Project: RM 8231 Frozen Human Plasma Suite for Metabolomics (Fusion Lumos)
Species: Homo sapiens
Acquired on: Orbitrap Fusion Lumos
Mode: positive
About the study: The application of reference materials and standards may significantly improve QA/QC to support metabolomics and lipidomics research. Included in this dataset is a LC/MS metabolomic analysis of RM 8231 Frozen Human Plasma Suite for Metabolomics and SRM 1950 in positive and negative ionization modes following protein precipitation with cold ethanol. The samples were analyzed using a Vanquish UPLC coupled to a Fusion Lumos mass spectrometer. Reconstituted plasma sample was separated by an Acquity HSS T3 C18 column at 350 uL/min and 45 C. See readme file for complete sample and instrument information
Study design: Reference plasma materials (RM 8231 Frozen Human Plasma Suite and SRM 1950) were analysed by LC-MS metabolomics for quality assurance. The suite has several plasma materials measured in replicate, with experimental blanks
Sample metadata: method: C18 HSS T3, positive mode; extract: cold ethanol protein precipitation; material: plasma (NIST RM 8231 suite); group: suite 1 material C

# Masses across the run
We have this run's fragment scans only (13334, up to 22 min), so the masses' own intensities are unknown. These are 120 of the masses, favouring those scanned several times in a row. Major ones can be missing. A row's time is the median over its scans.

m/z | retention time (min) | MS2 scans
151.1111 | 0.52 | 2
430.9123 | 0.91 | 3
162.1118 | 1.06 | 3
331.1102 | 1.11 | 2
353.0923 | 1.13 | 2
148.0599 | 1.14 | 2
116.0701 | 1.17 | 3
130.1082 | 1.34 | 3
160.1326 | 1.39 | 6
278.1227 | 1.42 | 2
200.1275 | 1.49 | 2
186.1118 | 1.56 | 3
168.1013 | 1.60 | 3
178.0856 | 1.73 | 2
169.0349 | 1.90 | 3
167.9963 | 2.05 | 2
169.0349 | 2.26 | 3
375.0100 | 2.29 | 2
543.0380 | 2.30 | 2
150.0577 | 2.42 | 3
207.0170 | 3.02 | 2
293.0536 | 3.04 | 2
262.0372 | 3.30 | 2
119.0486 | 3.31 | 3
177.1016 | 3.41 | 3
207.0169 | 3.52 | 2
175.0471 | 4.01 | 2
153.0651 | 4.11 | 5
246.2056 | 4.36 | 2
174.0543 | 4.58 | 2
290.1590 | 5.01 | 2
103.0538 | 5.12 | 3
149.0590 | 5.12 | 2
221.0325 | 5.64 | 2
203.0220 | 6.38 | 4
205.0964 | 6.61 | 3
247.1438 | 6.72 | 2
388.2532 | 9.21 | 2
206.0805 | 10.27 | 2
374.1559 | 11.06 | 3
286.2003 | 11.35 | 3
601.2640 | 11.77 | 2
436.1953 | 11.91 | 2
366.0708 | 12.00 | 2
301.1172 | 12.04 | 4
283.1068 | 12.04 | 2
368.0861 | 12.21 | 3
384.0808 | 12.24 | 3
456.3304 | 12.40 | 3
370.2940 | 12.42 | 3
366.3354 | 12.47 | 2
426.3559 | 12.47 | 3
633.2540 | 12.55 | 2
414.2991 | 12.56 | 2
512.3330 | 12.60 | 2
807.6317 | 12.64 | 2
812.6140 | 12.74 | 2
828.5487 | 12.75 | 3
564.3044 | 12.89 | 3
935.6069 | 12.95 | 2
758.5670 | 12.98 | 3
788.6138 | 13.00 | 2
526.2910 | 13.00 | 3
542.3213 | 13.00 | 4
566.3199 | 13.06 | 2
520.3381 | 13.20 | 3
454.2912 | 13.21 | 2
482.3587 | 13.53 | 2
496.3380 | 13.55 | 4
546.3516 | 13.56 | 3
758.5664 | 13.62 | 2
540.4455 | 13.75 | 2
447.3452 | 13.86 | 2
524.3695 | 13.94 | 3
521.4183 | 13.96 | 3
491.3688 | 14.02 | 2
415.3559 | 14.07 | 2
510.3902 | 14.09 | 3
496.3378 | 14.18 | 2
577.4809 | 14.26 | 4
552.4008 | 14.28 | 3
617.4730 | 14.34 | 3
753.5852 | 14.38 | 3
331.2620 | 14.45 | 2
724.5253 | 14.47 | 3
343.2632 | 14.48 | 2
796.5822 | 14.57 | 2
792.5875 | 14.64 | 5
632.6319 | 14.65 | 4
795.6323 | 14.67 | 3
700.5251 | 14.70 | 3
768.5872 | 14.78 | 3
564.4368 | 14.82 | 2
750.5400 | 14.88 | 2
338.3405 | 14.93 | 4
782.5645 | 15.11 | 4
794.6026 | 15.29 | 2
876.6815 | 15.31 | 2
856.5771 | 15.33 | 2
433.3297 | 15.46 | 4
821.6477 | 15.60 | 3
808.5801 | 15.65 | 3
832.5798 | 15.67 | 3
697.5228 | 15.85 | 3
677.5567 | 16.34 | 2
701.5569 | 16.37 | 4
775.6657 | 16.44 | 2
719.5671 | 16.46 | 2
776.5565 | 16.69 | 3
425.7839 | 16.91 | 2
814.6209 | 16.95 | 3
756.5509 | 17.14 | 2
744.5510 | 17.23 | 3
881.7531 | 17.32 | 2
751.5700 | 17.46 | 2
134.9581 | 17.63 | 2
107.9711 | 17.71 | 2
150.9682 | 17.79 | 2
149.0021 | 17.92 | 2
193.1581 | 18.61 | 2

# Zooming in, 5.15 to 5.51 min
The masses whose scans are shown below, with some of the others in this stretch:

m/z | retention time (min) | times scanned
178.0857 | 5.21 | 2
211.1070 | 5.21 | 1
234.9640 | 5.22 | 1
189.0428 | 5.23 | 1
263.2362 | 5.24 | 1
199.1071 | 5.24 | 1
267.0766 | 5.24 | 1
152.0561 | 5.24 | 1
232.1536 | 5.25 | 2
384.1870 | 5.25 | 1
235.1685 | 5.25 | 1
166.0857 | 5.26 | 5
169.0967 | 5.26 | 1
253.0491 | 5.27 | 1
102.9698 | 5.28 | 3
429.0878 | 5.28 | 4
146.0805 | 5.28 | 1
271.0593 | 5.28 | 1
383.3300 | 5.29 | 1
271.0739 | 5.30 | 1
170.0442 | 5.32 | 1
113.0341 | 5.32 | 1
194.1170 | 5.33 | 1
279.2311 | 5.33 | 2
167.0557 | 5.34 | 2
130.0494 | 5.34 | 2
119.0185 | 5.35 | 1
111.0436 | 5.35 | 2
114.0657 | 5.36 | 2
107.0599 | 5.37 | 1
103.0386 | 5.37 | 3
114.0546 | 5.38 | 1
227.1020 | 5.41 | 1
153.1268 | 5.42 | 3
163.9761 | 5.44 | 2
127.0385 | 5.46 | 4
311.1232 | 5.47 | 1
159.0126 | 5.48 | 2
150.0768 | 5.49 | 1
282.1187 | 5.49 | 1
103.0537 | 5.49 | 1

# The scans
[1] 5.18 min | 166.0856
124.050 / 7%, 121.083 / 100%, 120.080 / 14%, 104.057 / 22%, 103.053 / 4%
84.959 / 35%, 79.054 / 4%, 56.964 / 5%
Ion formula probably C9H12NO2+. Some main peaks are unassigned, so the spectrum may be mixed.

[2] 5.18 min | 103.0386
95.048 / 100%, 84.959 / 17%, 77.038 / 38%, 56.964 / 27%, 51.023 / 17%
Ion formula probably C4H7O3+. This spectrum alone may not be enough to confirm it. Some main peaks are unassigned, so the spectrum may be mixed.

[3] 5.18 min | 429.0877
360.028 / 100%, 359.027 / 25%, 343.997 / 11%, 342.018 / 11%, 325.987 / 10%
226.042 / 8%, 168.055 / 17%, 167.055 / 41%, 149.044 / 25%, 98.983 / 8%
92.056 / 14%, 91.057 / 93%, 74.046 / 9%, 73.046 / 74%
Likely siloxane background ion. A better scan would help confirm this.

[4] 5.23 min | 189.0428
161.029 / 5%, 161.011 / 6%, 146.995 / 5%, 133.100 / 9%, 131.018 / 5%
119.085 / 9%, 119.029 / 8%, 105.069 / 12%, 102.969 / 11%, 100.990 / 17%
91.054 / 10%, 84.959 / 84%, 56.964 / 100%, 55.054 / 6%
Likely calcium adduct ion: CaC6H13O4+. A better scan would help confirm this.

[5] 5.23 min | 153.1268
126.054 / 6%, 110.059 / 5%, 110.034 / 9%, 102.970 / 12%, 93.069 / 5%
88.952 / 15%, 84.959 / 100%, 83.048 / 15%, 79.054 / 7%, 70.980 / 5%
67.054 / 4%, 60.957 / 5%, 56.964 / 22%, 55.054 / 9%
C10H17O+; most likely C10H16O as [M+H]+. No structure assigned. Some main peaks are unassigned, so the spectrum may be mixed.

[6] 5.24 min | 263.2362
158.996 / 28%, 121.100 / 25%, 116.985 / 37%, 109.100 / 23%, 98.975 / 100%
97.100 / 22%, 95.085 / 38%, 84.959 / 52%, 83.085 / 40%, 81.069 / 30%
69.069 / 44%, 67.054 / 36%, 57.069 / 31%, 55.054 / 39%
Ion formula probably C18H31O+.
Peak assignments:
55.054 C4H7+
57.069 C4H9+
67.054 C5H7+
69.069 C5H9+
81.069 C6H9+
83.085 C6H11+
95.085 C7H11+
97.100 C7H13+
109.100 C8H13+
121.100 C9H13+

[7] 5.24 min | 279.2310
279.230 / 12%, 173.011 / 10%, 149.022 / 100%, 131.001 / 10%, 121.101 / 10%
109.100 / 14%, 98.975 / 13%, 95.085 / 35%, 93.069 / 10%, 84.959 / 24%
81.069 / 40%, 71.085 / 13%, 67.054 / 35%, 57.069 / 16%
Ion formula C18H31O2+; adduct and structure open. Class: Fatty Acyls.
Peak assignments:
57.069 C4H9+
67.054 C5H7+
71.085 C5H11+
81.069 C6H9+
93.069 C7H9+
95.085 C7H11+
109.100 C8H13+
121.101 C9H13+
279.230 precursor

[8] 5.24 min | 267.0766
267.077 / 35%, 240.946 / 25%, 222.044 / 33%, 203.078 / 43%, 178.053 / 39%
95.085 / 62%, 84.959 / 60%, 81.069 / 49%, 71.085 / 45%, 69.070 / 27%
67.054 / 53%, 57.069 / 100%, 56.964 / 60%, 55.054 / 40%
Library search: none. No formula scored well. Small ions: 95.085 C7H11+, 81.069 C6H9+, 71.085 C5H11+, 69.070 C5H9+, 67.054 C5H7+, 57.069 C4H9+, 55.054 C4H7+.

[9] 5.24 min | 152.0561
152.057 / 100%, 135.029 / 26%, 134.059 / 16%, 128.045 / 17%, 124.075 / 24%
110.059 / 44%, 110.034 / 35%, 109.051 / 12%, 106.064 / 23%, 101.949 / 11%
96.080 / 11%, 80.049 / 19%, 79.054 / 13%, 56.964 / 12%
Ion formula C5H6N5O+; adduct and structure open.

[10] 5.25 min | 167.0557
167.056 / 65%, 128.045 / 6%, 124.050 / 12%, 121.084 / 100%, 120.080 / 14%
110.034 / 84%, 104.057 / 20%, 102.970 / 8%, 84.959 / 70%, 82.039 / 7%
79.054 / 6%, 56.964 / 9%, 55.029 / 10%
[M+H]+ of C6H6N4O2, probably 1-Methylxanthine, Cn1c(=O)[nH]c2nc[nH]c2c1=O. Some main peaks are unassigned, so the spectrum may be mixed.

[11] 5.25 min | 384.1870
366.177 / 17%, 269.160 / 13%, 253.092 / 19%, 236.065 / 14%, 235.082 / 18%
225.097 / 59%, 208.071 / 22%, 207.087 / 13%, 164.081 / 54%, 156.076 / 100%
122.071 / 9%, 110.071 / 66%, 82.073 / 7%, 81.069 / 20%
[M+H]+ of C16H25N5O6; a weak lead is CC(C)CC(NC(=O)C(Cc1cnc[nH]1)NC(=O)C(N)CC(=O)O)C(=O)O or something close to it.
Peak assignments:
81.069 C6H9+
110.071 C5H8N3+
122.071 C6H8N3+
156.076 C6H10N3O2+
164.081 C8H10N3O+
207.087 C9H11N4O2+
208.071 C9H10N3O3+
225.097 C9H13N4O3+
236.065 C10H10N3O4+
253.092 C10H13N4O4+

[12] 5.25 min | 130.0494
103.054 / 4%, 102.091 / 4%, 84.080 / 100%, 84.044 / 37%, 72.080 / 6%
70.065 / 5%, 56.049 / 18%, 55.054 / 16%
C5H8NO3+; most likely C5H7NO3 as [M+H]+. No structure assigned. Some main peaks are unassigned, so the spectrum may be mixed.

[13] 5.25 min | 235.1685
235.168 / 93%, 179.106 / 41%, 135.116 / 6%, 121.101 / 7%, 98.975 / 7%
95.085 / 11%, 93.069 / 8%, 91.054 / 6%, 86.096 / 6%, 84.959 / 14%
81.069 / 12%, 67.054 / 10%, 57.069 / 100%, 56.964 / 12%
[M+H]+ of C15H22O2; a weak lead is 3,5-Ditert-butyl-4-hydroxybenzaldehyde, CC(C)(C)c1cc(C=O)cc(C(C)(C)C)c1O or something close to it.
Peak assignments:
57.069 C4H9+
67.054 C5H7+
81.069 C6H9+
91.054 C7H7+
93.069 C7H9+
95.085 C7H11+
121.101 C9H13+
135.116 C10H15+
179.106 C11H15O2+ loss of C4H8
235.168 precursor
Chance of each structure for C15H22O2 [M+H]+:
3,5-Ditert-butyl-4-hydroxybenzaldehyde, CC(C)(C)c1cc(C=O)cc(C(C)(C)C)c1O, p=0.36
3,5-Di-tert-butylsalicylaldehyde, CC(C)(C)c1cc(C=O)c(O)c(C(C)(C)C)c1, p=0.12
something else, p=0.52

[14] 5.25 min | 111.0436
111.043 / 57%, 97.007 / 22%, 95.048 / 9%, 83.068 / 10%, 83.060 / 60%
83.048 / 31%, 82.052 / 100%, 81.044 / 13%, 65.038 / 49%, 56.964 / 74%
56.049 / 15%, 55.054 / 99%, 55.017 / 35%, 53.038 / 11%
C6H7O2+; most likely C6H6O2 as [M+H]+. No structure assigned.

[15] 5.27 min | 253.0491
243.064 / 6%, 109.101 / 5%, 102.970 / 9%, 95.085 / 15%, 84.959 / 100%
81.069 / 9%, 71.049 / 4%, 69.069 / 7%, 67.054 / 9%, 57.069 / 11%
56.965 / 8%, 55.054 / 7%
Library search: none. No formula scored well. Small ions: 69.069 C5H9+, 67.054 C5H7+, 57.069 C4H9+, 55.054 C4H7+.

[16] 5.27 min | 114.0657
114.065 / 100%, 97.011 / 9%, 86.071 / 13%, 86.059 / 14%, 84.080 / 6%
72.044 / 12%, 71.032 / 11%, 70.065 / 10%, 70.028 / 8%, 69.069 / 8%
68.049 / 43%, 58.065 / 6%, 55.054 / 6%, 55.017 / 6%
C4H8N3O+; most likely C4H7N3O as [M+H]+. No structure assigned.

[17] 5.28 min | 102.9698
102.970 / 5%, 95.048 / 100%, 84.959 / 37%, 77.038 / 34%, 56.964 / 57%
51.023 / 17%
Likely calcium adduct ion: CaCH3O3+. A better scan would help confirm this.

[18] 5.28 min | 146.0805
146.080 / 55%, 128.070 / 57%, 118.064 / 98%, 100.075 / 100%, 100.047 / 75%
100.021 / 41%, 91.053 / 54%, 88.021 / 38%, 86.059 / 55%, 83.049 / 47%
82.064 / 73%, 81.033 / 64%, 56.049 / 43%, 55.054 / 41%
Ion formula probably C6H12NO3+.
Peak assignments:
55.054 C4H7+ loss of C2H5NO3
56.049 C3H6N+ loss of C3H6O3
81.033 C5H5O+
82.064 C5H8N+ loss of CH2O2 + H2O
83.049 C5H7O+ loss of CH5NO2
86.059 C4H8NO+ loss of C2H4O2
100.075 C5H10NO+ loss of CH2O2
128.070 C6H10NO2+ loss of H2O
146.080 precursor

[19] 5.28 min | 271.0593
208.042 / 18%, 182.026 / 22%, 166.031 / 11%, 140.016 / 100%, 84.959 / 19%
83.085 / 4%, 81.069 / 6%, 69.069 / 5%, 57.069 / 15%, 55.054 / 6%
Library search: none. No formula scored well. Small ions: 69.069 C5H9+, 57.069 C4H9+, 55.054 C4H7+.

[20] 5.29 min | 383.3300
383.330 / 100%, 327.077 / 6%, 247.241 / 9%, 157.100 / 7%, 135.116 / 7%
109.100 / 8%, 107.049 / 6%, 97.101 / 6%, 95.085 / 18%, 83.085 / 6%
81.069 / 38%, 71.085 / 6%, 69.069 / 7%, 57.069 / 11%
[M+H]+ of C27H42O; a weak lead is 3,5-cholestadien-7-one, CC(C)CCCC(C)C1CCC2C3C(=O)C=C4C=CCCC4(C)C3CCC12C or something close to it.
Peak assignments:
57.069 C4H9+
69.069 C5H9+
71.085 C5H11+
81.069 C6H9+
83.085 C6H11+
95.085 C7H11+
97.101 C7H13+
107.049 C7H7O+
109.100 C8H13+
135.116 C10H15+
157.100 C12H13+
247.241 C18H31+
383.330 precursor
Chance of each structure for C27H42O [M+H]+:
3,5-cholestadien-7-one, CC(C)CCCC(C)C1CCC2C3C(=O)C=C4C=CCCC4(C)C3CCC12C, p=0.41
CC(C)CCCC(C)C1CCC2C3=CC=C4CC(=O)CCC4(C)C3CCC21C, p=0.20
CC(C)CCCC(C)C1CCC2C3=CC(=O)C4CC=CCC4(C)C3CCC21C, p=0.06
something else, p=0.33

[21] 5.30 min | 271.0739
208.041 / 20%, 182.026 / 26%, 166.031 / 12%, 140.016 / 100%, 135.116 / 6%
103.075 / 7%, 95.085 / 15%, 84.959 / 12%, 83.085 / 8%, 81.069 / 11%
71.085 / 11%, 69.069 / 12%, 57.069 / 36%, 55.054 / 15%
[M+H]+ of C11H14N2O4S; a weak lead is 3-(Cystein-S-yl)paracetamol, CC(=O)Nc1ccc(O)c(SCC(N)C(=O)O)c1 or something close to it.
Peak assignments:
55.054 C4H7+
57.069 C4H9+
69.069 C5H9+
71.085 C5H11+
81.069 C6H9+
83.085 C6H11+
95.085 C7H11+
103.075 C5H11O2+
135.116 C10H15+
140.016 C6H6NOS+
166.031 C8H8NOS+
182.026 C8H8NO2S+ loss of C3H7NO2
208.041 C10H10NO2S+ loss of CH5NO2
Chance of each structure for C11H14N2O4S [M+H]+:
3-(Cystein-S-yl)paracetamol, CC(=O)Nc1ccc(O)c(SCC(N)C(=O)O)c1, p=0.42
CC(=O)Nc1ccc(O)cc1SCC(N)C(=O)O, p=0.06
something else, p=0.52

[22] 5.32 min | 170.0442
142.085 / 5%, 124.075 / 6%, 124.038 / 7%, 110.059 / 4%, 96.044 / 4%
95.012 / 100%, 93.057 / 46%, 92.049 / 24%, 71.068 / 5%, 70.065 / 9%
[M+H]+ of C7H7NO4, probably N-(2-furoyl)glycine, O=C(O)CNC(=O)c1ccco1.
Peak assignments:
70.065 C4H8N+ loss of C3O4
92.049 C6H6N+ loss of CH2O4
95.012 C5H3O2+ loss of C2H5NO2
96.044 C5H6NO+ loss of C2H2O3
124.038 C6H6NO2+ loss of CH2O2
Chance of each structure for C7H7NO4 [M+H]+:
N-(2-furoyl)glycine, O=C(O)CNC(=O)c1ccco1, p=0.72
something else, p=0.28

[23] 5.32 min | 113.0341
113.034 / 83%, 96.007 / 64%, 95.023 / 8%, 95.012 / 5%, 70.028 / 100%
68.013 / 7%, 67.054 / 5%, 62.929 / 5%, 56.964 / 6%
Tentatively Uracil, O=c1cc[nH]c(=O)[nH]1 (C4H4N2O2, [M+H]+).
Peak assignments:
68.013 C3H2NO+ loss of CH3NO
70.028 C3H4NO+ loss of HNCO
95.023 C4H3N2O+ loss of H2O
96.007 C4H2NO2+ loss of NH3
113.034 precursor
Chance of each structure for C4H4N2O2 [M+H]+:
Uracil, O=c1cc[nH]c(=O)[nH]1, p=0.61
something else, p=0.39

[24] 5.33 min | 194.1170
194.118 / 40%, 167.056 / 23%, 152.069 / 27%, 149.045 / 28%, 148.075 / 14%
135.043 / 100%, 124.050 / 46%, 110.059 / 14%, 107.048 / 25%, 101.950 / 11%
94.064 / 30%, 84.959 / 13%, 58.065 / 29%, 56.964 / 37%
C11H16NO2+; most likely C11H15NO2 as [M+H]+. No structure assigned.
Peak assignments:
58.065 C3H8N+
94.064 C6H8N+
107.048 C7H7O+ loss of C4H9NO
110.059 C6H8NO+ loss of C5H8O
135.043 C8H7O2+ loss of C3H9N
148.075 C9H10NO+ loss of C2H6O
152.069 C8H10NO2+ loss of C3H6
194.118 precursor

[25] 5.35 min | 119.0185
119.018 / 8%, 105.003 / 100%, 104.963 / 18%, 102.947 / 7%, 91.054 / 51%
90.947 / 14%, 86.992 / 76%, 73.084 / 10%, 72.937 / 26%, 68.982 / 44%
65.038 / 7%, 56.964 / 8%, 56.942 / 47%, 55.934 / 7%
Likely inorganic or metal-containing ion.

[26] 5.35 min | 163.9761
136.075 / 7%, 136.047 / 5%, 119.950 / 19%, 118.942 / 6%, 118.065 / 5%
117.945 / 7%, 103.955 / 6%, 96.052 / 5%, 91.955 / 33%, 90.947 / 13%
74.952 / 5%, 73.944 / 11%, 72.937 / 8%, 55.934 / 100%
Likely inorganic or metal-containing ion.

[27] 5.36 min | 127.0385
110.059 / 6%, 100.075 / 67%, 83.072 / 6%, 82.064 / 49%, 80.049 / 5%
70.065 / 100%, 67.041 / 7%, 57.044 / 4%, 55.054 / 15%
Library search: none. No formula scored well. Small ions: 55.054 C4H7+.

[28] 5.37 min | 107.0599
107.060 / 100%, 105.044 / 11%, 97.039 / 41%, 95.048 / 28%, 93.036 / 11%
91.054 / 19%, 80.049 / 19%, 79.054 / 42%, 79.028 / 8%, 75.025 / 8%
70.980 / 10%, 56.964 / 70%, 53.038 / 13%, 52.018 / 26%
Ion formula C6H7N2+; adduct and structure open. A better scan would help confirm this.

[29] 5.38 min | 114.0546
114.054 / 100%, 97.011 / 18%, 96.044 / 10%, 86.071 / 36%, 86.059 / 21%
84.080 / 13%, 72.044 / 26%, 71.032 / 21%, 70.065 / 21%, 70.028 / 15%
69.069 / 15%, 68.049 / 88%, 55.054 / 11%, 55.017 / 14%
C5H8NO2+; most likely C5H7NO2 as [M+H]+. No structure assigned.
Peak assignments:
55.017 C3H3O+ loss of C2H5NO
55.054 C4H7+ loss of CHNO2
68.049 C4H6N+ loss of CH2O2
70.028 C3H4NO+ loss of C2H4O
70.065 C4H8N+ loss of CO2
72.044 C3H6NO+ loss of C2H2O
86.059 C4H8NO+ loss of CO
96.044 C5H6NO+ loss of H2O
114.054 precursor

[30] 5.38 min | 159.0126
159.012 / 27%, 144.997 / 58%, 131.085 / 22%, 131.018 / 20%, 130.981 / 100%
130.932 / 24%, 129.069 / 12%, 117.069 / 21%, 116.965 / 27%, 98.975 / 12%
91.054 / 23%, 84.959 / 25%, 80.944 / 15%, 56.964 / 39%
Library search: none. No formula scored well. Precursor loses CO to 131.018, C2H4 to 130.981, C3H6 to 116.965.

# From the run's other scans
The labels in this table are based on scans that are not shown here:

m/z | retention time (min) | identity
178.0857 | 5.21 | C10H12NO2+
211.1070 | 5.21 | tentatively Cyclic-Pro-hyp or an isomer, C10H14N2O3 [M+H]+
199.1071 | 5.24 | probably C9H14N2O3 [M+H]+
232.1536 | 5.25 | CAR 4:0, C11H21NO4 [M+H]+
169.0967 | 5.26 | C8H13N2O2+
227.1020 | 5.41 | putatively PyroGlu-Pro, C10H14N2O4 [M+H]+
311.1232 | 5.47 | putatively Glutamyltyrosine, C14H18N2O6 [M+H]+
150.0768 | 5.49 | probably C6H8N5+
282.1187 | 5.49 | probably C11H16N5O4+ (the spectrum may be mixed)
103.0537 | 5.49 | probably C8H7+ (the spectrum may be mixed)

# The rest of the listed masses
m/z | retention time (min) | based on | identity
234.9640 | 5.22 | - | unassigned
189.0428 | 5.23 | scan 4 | probably a calcium adduct ion
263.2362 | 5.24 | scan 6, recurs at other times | tentatively C18H31O+ (perhaps background, or a peak's tail)
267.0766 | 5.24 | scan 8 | unassigned
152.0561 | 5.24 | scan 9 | probably C5H6N5O+
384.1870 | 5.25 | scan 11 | tentatively CC(C)CC(NC(=O)C(Cc1cnc[nH]1)NC(=O)C(N)CC(=O)O)C(=O)O or an isomer, C16H25N5O6 [M+H]+
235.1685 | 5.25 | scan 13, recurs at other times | tentatively 3,5-Ditert-butyl-4-hydroxybenzaldehyde or an isomer, C15H22O2 [M+H]+, usually a lab contaminant (perhaps background, or a peak's tail)
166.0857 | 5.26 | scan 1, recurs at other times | tentatively C9H12NO2+ (the spectrum may be mixed) (perhaps background, or a peak's tail)
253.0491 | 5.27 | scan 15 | unassigned
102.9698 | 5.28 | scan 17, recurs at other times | probably a calcium adduct ion (perhaps background, or a peak's tail)
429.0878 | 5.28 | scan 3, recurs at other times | probably a siloxane background ion (perhaps background, or a peak's tail)
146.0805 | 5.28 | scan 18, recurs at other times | tentatively C6H12NO3+ (perhaps background, or a peak's tail)
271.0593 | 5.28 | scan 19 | unassigned
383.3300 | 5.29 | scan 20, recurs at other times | tentatively 3,5-cholestadien-7-one or an isomer, C27H42O [M+H]+ (perhaps background, or a peak's tail)
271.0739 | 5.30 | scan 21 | tentatively 3-(Cystein-S-yl)paracetamol or an isomer, C11H14N2O4S [M+H]+
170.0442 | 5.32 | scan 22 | likely N-(2-furoyl)glycine, C7H7NO4 [M+H]+
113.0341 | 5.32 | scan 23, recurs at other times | tentatively Uracil, C4H4N2O2 [M+H]+ (perhaps background, or a peak's tail)
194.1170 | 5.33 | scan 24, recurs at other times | probably C11H15NO2 [M+H]+ (perhaps background, or a peak's tail)
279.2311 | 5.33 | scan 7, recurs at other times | C18H31O2+ (perhaps background, or a peak's tail)
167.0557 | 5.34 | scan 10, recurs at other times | likely 1-Methylxanthine, C6H6N4O2 [M+H]+ (the spectrum may be mixed) (perhaps background, or a peak's tail)
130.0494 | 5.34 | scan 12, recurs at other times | probably C5H7NO3 [M+H]+ (the spectrum may be mixed) (perhaps background, or a peak's tail)
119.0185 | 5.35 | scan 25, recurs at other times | probably an inorganic or metal-containing ion (perhaps background, or a peak's tail)
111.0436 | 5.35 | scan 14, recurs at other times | probably C6H6O2 [M+H]+ (perhaps background, or a peak's tail)
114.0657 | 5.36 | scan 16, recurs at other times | probably C4H7N3O [M+H]+ (perhaps background, or a peak's tail)
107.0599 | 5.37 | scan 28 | probably C6H7N2+
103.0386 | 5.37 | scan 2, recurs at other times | tentatively C4H7O3+ (the spectrum may be mixed) (perhaps background, or a peak's tail)
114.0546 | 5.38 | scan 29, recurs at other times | probably C5H7NO2 [M+H]+ (perhaps background, or a peak's tail)
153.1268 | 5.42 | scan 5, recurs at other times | probably C10H16O [M+H]+ (the spectrum may be mixed) (perhaps background, or a peak's tail)
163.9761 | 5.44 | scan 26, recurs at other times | probably an inorganic or metal-containing ion (perhaps background, or a peak's tail)
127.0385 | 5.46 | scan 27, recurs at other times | unassigned (perhaps background, or a peak's tail)
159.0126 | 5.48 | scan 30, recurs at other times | unassigned (perhaps background, or a peak's tail)